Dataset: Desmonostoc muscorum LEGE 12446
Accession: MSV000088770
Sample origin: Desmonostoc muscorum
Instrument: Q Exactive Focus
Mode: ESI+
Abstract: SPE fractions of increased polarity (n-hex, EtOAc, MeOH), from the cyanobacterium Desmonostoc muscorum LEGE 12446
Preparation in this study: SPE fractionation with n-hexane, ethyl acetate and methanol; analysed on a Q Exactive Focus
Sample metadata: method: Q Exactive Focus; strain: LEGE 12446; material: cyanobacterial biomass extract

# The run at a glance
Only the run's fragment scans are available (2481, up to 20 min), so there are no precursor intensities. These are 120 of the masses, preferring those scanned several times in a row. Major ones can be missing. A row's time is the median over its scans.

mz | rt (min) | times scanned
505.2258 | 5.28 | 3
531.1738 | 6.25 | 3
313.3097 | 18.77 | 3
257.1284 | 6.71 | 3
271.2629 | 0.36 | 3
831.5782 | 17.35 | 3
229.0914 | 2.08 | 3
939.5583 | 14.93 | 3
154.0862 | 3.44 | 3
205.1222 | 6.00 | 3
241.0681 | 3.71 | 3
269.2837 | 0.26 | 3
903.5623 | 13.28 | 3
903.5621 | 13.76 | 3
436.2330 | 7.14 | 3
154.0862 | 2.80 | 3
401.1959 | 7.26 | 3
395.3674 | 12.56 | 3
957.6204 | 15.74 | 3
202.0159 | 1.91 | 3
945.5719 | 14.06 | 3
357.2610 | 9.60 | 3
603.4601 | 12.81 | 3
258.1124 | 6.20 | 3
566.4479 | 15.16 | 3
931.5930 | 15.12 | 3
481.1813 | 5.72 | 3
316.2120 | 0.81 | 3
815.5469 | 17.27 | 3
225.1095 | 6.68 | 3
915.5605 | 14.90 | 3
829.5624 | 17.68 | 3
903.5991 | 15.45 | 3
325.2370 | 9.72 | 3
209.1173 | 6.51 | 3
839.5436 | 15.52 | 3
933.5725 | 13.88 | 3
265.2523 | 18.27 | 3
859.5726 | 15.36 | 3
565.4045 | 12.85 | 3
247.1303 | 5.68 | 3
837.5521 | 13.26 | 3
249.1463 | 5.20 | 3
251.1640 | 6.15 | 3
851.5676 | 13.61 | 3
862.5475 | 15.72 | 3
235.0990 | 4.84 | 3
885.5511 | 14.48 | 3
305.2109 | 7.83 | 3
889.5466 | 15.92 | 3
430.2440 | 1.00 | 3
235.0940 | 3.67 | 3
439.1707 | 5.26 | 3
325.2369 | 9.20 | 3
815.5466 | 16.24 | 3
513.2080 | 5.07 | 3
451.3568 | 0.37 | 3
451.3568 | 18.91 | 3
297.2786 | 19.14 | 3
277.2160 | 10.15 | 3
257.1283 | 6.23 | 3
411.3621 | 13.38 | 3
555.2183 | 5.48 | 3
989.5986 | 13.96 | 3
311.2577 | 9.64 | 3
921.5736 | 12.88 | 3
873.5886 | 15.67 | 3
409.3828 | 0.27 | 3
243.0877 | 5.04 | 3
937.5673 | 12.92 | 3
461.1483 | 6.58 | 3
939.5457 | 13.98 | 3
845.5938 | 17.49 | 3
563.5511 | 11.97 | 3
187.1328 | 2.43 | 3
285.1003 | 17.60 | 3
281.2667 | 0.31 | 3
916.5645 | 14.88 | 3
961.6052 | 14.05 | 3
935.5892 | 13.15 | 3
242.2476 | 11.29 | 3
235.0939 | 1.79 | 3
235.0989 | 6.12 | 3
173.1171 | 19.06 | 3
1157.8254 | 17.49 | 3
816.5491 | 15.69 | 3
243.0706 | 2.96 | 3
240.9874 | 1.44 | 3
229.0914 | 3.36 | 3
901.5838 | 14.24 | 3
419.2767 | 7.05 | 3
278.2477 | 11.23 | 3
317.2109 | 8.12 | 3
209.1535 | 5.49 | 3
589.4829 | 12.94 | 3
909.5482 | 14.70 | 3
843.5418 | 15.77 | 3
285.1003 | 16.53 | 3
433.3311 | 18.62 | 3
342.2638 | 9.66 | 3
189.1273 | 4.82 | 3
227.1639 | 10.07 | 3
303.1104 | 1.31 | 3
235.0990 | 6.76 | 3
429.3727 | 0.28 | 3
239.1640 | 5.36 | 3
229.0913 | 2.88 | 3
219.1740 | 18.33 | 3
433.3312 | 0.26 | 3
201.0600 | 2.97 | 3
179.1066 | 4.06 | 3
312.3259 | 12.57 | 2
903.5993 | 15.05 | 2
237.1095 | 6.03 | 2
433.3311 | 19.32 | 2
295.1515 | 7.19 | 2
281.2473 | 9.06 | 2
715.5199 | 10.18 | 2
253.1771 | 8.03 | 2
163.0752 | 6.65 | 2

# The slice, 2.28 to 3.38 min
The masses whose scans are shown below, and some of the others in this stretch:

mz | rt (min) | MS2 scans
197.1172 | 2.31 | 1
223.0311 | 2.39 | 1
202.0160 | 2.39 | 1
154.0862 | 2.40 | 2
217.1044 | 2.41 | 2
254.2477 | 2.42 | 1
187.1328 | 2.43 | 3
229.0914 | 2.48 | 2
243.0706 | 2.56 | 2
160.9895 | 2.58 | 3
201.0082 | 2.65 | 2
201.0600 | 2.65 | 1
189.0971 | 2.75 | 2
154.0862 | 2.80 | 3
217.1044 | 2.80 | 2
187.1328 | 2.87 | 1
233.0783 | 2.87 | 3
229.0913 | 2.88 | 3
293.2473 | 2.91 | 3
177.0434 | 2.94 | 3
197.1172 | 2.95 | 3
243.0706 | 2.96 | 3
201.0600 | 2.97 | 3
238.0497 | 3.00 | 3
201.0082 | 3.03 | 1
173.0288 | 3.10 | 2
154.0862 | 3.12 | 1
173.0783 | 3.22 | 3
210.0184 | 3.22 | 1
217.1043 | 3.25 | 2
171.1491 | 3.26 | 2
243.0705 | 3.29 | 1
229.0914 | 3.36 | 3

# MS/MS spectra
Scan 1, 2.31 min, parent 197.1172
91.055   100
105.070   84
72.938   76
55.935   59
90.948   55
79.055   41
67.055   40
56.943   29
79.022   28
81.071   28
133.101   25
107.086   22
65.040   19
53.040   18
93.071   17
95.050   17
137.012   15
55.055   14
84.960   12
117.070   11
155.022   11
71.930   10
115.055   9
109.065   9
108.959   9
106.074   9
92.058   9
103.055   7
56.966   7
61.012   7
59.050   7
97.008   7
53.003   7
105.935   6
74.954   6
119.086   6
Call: Likely formula C11H16O3 ([M+H]+, ion C11H17O3+). Confidence 0.97.
Candidates for C11H16O3 [M+H]+, with the chance of each: Loliolide, CC1(C)CC(O)CC2(C)OC(=O)C=C12 (29%); 9-ethyl-8-hydroxy-4-oxatricyclo[5.2.1.02,6]decan-3-one, CCC1C(O)C2CC1C1C(=O)OCC21 (5%); 8-ethyl-9-hydroxy-4-oxatricyclo[5.2.1.02,6]decan-3-one, CCC1C(O)C2CC1C1COC(=O)C21 (4%); 2-hydroxy-8-methyl-10-oxatricyclo[5.4.0.04,8]undecan-9-one, CC12C(=O)OCC3C(O)CC1CCC32 (4%); none of these (58%)
Peak formulas, by exact mass: m/z 53.003 C3HO+; m/z 53.040 C4H5+; m/z 55.055 C4H7+; m/z 59.050 C3H7O+; m/z 65.040 C5H5+; m/z 67.055 C5H7+; m/z 79.055 C6H7+; m/z 81.071 C6H9+; m/z 91.055 C7H7+; m/z 93.071 C7H9+; m/z 95.050 C6H7O+; m/z 103.055 C8H7+; m/z 105.070 C8H9+ (loss of C3H8O3); m/z 107.086 C8H11+ (loss of C3H6O3); m/z 109.065 C7H9O+ (loss of C4H8O2); m/z 115.055 C9H7+; m/z 117.070 C9H9+; m/z 119.086 C9H11+ (loss of C2H6O3); m/z 133.101 C10H13+ (loss of CH2O2 + H2O)

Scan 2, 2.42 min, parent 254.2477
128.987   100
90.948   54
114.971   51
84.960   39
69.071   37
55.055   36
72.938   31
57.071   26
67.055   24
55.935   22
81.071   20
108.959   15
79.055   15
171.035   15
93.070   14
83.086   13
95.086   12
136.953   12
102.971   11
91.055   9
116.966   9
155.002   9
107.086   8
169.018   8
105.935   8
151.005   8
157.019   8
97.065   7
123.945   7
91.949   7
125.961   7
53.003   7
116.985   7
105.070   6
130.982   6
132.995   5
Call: Best ion formula, uncertain: C16H32NO+. Much of the strong signal is not assigned to this ion.

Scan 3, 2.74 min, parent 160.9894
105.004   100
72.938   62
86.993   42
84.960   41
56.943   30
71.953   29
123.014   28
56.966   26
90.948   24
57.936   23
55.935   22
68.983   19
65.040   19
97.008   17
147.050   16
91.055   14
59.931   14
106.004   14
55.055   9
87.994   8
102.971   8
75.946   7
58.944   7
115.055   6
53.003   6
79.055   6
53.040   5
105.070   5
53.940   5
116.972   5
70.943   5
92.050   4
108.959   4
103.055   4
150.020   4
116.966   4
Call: No annotation.

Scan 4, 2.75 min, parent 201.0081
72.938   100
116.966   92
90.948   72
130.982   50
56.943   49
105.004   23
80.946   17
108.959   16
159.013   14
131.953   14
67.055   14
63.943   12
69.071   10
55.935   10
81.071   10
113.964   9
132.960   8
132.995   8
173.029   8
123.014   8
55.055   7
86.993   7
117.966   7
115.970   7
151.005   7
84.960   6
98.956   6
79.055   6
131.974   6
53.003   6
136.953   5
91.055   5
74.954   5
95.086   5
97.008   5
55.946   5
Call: Reads as inorganic or metal-containing ion. Confidence 0.80.

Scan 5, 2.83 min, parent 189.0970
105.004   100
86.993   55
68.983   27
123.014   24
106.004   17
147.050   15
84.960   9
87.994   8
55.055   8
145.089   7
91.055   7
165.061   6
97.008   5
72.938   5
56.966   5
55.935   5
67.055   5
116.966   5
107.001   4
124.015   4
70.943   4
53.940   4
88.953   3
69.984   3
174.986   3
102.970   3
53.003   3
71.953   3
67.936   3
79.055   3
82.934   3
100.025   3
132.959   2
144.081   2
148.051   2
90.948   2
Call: Neutral losses: C3H6 to 147.050.

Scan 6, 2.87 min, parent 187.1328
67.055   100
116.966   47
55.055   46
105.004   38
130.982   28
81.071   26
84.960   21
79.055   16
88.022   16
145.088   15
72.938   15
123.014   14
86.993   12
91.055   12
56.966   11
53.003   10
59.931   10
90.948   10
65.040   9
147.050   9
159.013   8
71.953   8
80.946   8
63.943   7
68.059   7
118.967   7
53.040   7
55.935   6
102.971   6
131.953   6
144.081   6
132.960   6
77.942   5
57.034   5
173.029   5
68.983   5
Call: Likely formula C10H18O3 ([M+H]+, ion C10H19O3+). Much of the strong signal is not assigned to this ion.

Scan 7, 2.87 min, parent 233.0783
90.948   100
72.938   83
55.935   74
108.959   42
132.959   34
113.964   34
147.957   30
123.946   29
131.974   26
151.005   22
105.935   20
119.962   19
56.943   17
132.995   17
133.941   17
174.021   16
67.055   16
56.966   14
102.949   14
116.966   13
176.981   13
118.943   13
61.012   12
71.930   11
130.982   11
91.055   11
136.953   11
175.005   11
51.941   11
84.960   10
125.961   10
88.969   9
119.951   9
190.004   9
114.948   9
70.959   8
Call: Reads as inorganic or metal-containing ion. Confidence 0.80.

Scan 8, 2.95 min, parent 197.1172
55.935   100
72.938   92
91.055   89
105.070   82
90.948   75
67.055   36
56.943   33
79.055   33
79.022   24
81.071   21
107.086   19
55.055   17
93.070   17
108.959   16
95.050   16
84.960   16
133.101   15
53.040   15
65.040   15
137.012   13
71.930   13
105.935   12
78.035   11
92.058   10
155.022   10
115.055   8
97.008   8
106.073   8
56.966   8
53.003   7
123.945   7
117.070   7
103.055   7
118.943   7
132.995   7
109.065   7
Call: Likely formula C11H16O3 ([M+H]+, ion C11H17O3+). Much of the strong signal is not assigned to this ion.

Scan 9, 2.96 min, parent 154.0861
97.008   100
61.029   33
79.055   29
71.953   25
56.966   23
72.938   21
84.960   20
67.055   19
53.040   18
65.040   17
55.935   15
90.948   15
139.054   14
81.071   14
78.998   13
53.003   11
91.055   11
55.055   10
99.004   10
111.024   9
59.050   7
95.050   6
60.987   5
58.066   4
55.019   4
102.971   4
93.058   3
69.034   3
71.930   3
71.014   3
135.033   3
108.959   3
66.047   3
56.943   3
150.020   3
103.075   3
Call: Best ion formula, uncertain: C8H12NO2+. Much of the strong signal is not assigned to this ion.

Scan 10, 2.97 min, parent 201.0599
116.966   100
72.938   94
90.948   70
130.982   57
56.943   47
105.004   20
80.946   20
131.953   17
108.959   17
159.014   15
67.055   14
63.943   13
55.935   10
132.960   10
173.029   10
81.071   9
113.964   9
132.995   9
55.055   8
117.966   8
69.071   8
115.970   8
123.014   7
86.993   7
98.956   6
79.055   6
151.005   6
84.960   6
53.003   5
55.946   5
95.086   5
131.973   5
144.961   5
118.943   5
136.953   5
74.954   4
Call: Neutral losses: C2H4 to 173.029, C3H6 to 159.014. Low-mass fragments fit 81.071 C6H9+, 79.055 C6H7+, 69.071 C5H9+.

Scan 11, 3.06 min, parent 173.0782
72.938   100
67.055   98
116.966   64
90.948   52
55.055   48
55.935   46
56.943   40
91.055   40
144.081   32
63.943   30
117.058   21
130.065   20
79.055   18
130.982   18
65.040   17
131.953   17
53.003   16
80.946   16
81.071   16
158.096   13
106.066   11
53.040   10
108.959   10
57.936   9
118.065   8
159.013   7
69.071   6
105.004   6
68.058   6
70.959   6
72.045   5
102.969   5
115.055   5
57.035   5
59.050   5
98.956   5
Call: Likely formula C6H14O4 ([M+Na]+, ion C6H14NaO4+). Much of the strong signal is not assigned to this ion.

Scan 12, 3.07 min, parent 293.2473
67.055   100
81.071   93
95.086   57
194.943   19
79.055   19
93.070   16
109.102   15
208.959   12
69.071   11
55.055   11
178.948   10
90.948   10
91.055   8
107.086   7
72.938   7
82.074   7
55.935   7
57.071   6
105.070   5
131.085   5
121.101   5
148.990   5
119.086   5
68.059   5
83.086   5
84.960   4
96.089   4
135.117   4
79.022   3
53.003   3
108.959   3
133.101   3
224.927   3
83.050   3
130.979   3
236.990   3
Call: Likely formula C19H32O2 ([M+H]+, ion C19H33O2+). Confidence 0.83. Class: Fatty Acyls.
Peak formulas, by exact mass: m/z 55.055 C4H7+; m/z 57.071 C4H9+; m/z 67.055 C5H7+; m/z 69.071 C5H9+; m/z 79.055 C6H7+; m/z 81.071 C6H9+; m/z 83.086 C6H11+; m/z 91.055 C7H7+; m/z 93.070 C7H9+; m/z 95.086 C7H11+; m/z 105.070 C8H9+; m/z 107.086 C8H11+; m/z 109.102 C8H13+; m/z 119.086 C9H11+; m/z 121.101 C9H13+; m/z 131.085 C10H11+; m/z 135.117 C10H15+

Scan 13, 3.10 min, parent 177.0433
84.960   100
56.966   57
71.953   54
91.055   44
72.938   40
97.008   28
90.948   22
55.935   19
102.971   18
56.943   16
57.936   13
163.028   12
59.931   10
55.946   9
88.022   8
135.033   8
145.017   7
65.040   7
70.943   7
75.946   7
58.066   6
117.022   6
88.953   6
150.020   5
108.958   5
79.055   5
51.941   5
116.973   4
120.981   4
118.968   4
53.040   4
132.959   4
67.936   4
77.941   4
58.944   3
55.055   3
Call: Likely calcium adduct ion: CaC6H12NONa+. Confidence 0.78.

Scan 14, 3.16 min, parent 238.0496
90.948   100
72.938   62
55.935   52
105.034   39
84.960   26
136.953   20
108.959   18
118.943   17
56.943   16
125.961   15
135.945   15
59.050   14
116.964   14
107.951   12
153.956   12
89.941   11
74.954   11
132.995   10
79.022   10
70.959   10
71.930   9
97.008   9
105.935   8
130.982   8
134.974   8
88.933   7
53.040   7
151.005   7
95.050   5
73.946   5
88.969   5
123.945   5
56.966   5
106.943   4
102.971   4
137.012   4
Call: Reads as inorganic or metal-containing ion. Confidence 0.80.

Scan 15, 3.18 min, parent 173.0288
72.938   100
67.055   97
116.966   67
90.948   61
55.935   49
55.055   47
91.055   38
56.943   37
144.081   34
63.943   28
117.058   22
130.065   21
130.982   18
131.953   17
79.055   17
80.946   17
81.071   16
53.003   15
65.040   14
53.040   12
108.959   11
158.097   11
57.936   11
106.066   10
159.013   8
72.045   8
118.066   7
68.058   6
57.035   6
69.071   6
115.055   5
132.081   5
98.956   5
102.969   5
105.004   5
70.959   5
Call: Neutral losses: C3H6 to 130.982, C4H8 to 116.966. Low-mass fragments fit 91.055 C7H7+, 81.071 C6H9+, 79.055 C6H7+, 69.071 C5H9+. Often a marker: 91.055 (benzyl or tropylium); isomers are possible.

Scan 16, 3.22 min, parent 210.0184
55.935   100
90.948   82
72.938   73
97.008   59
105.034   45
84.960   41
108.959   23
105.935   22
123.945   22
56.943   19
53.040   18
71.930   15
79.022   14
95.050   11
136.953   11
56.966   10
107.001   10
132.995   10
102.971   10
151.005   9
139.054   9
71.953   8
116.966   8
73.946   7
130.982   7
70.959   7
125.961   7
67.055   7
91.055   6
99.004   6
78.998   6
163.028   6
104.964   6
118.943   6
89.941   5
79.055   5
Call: Reads as inorganic or metal-containing ion. Confidence 0.80.

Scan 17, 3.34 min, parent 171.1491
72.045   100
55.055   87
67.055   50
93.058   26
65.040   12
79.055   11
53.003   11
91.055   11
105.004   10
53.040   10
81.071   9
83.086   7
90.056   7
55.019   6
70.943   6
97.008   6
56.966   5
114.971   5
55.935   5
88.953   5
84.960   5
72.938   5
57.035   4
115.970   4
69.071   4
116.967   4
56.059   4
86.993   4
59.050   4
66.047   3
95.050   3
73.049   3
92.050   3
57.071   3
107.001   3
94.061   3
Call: Likely formula C9H18N2O ([M+H]+, ion C9H19N2O+). Confidence 0.84.
Peak formulas, by exact mass: m/z 53.003 C3HO+; m/z 53.040 C4H5+; m/z 55.019 C3H3O+; m/z 55.055 C4H7+; m/z 57.035 C3H5O+; m/z 65.040 C5H5+; m/z 67.055 C5H7+; m/z 69.071 C5H9+; m/z 72.045 C3H6NO+ (loss of C6H13N); m/z 79.055 C6H7+; m/z 81.071 C6H9+ (loss of C3H10N2O); m/z 83.086 C6H11+ (loss of C3H8N2O); m/z 91.055 C7H7+; m/z 93.058 C6H7N+•

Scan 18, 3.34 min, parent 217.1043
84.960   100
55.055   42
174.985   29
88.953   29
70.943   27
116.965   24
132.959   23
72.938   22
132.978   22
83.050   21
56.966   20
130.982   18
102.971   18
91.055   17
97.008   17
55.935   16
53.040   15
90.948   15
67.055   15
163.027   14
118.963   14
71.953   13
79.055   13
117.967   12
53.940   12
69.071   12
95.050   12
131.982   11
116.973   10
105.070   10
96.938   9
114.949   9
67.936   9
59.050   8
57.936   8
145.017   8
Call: Low-mass fragments fit 105.070 C8H9+, 91.055 C7H7+, 79.055 C6H7+, 67.055 C5H7+. Often a marker: 91.055 (benzyl or tropylium); isomers are possible.

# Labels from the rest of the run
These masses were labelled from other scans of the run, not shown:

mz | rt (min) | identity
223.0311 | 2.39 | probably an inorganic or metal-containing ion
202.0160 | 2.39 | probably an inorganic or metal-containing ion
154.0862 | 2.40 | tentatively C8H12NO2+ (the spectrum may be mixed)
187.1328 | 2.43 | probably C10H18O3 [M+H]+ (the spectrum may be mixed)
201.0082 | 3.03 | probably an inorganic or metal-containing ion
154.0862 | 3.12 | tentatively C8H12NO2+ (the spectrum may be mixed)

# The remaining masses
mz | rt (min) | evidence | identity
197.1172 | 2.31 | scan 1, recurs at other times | probably C11H16O3 [M+H]+ (perhaps background, or a peak's tail)
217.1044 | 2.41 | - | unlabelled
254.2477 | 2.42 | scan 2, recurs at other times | tentatively C16H32NO+ (the spectrum may be mixed) (perhaps background, or a peak's tail)
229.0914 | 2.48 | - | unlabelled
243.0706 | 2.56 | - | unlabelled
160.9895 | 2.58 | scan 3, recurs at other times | unlabelled (perhaps background, or a peak's tail)
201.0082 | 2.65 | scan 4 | probably an inorganic or metal-containing ion
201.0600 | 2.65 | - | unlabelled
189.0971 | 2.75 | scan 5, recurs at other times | unlabelled (perhaps background, or a peak's tail)
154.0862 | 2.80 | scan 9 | tentatively C8H12NO2+ (the spectrum may be mixed)
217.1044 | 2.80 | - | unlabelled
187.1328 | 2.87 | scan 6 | probably C10H18O3 [M+H]+ (the spectrum may be mixed)
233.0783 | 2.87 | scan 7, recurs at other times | probably an inorganic or metal-containing ion (perhaps background, or a peak's tail)
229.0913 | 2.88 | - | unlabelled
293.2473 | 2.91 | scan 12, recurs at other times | probably C19H32O2 [M+H]+ (perhaps background, or a peak's tail)
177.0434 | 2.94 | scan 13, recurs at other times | probably a calcium adduct ion (perhaps background, or a peak's tail)
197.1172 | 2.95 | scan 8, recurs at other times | probably C11H16O3 [M+H]+ (the spectrum may be mixed) (perhaps background, or a peak's tail)
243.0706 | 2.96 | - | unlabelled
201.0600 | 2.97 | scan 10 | unlabelled
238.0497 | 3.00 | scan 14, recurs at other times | probably an inorganic or metal-containing ion (perhaps background, or a peak's tail)
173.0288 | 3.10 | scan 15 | unlabelled
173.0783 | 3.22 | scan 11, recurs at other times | probably C6H14O4 [M+Na]+ (the spectrum may be mixed) (perhaps background, or a peak's tail)
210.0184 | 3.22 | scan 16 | probably an inorganic or metal-containing ion
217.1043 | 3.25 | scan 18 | unlabelled
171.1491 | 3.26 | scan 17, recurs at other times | probably C9H18N2O [M+H]+ (perhaps background, or a peak's tail)
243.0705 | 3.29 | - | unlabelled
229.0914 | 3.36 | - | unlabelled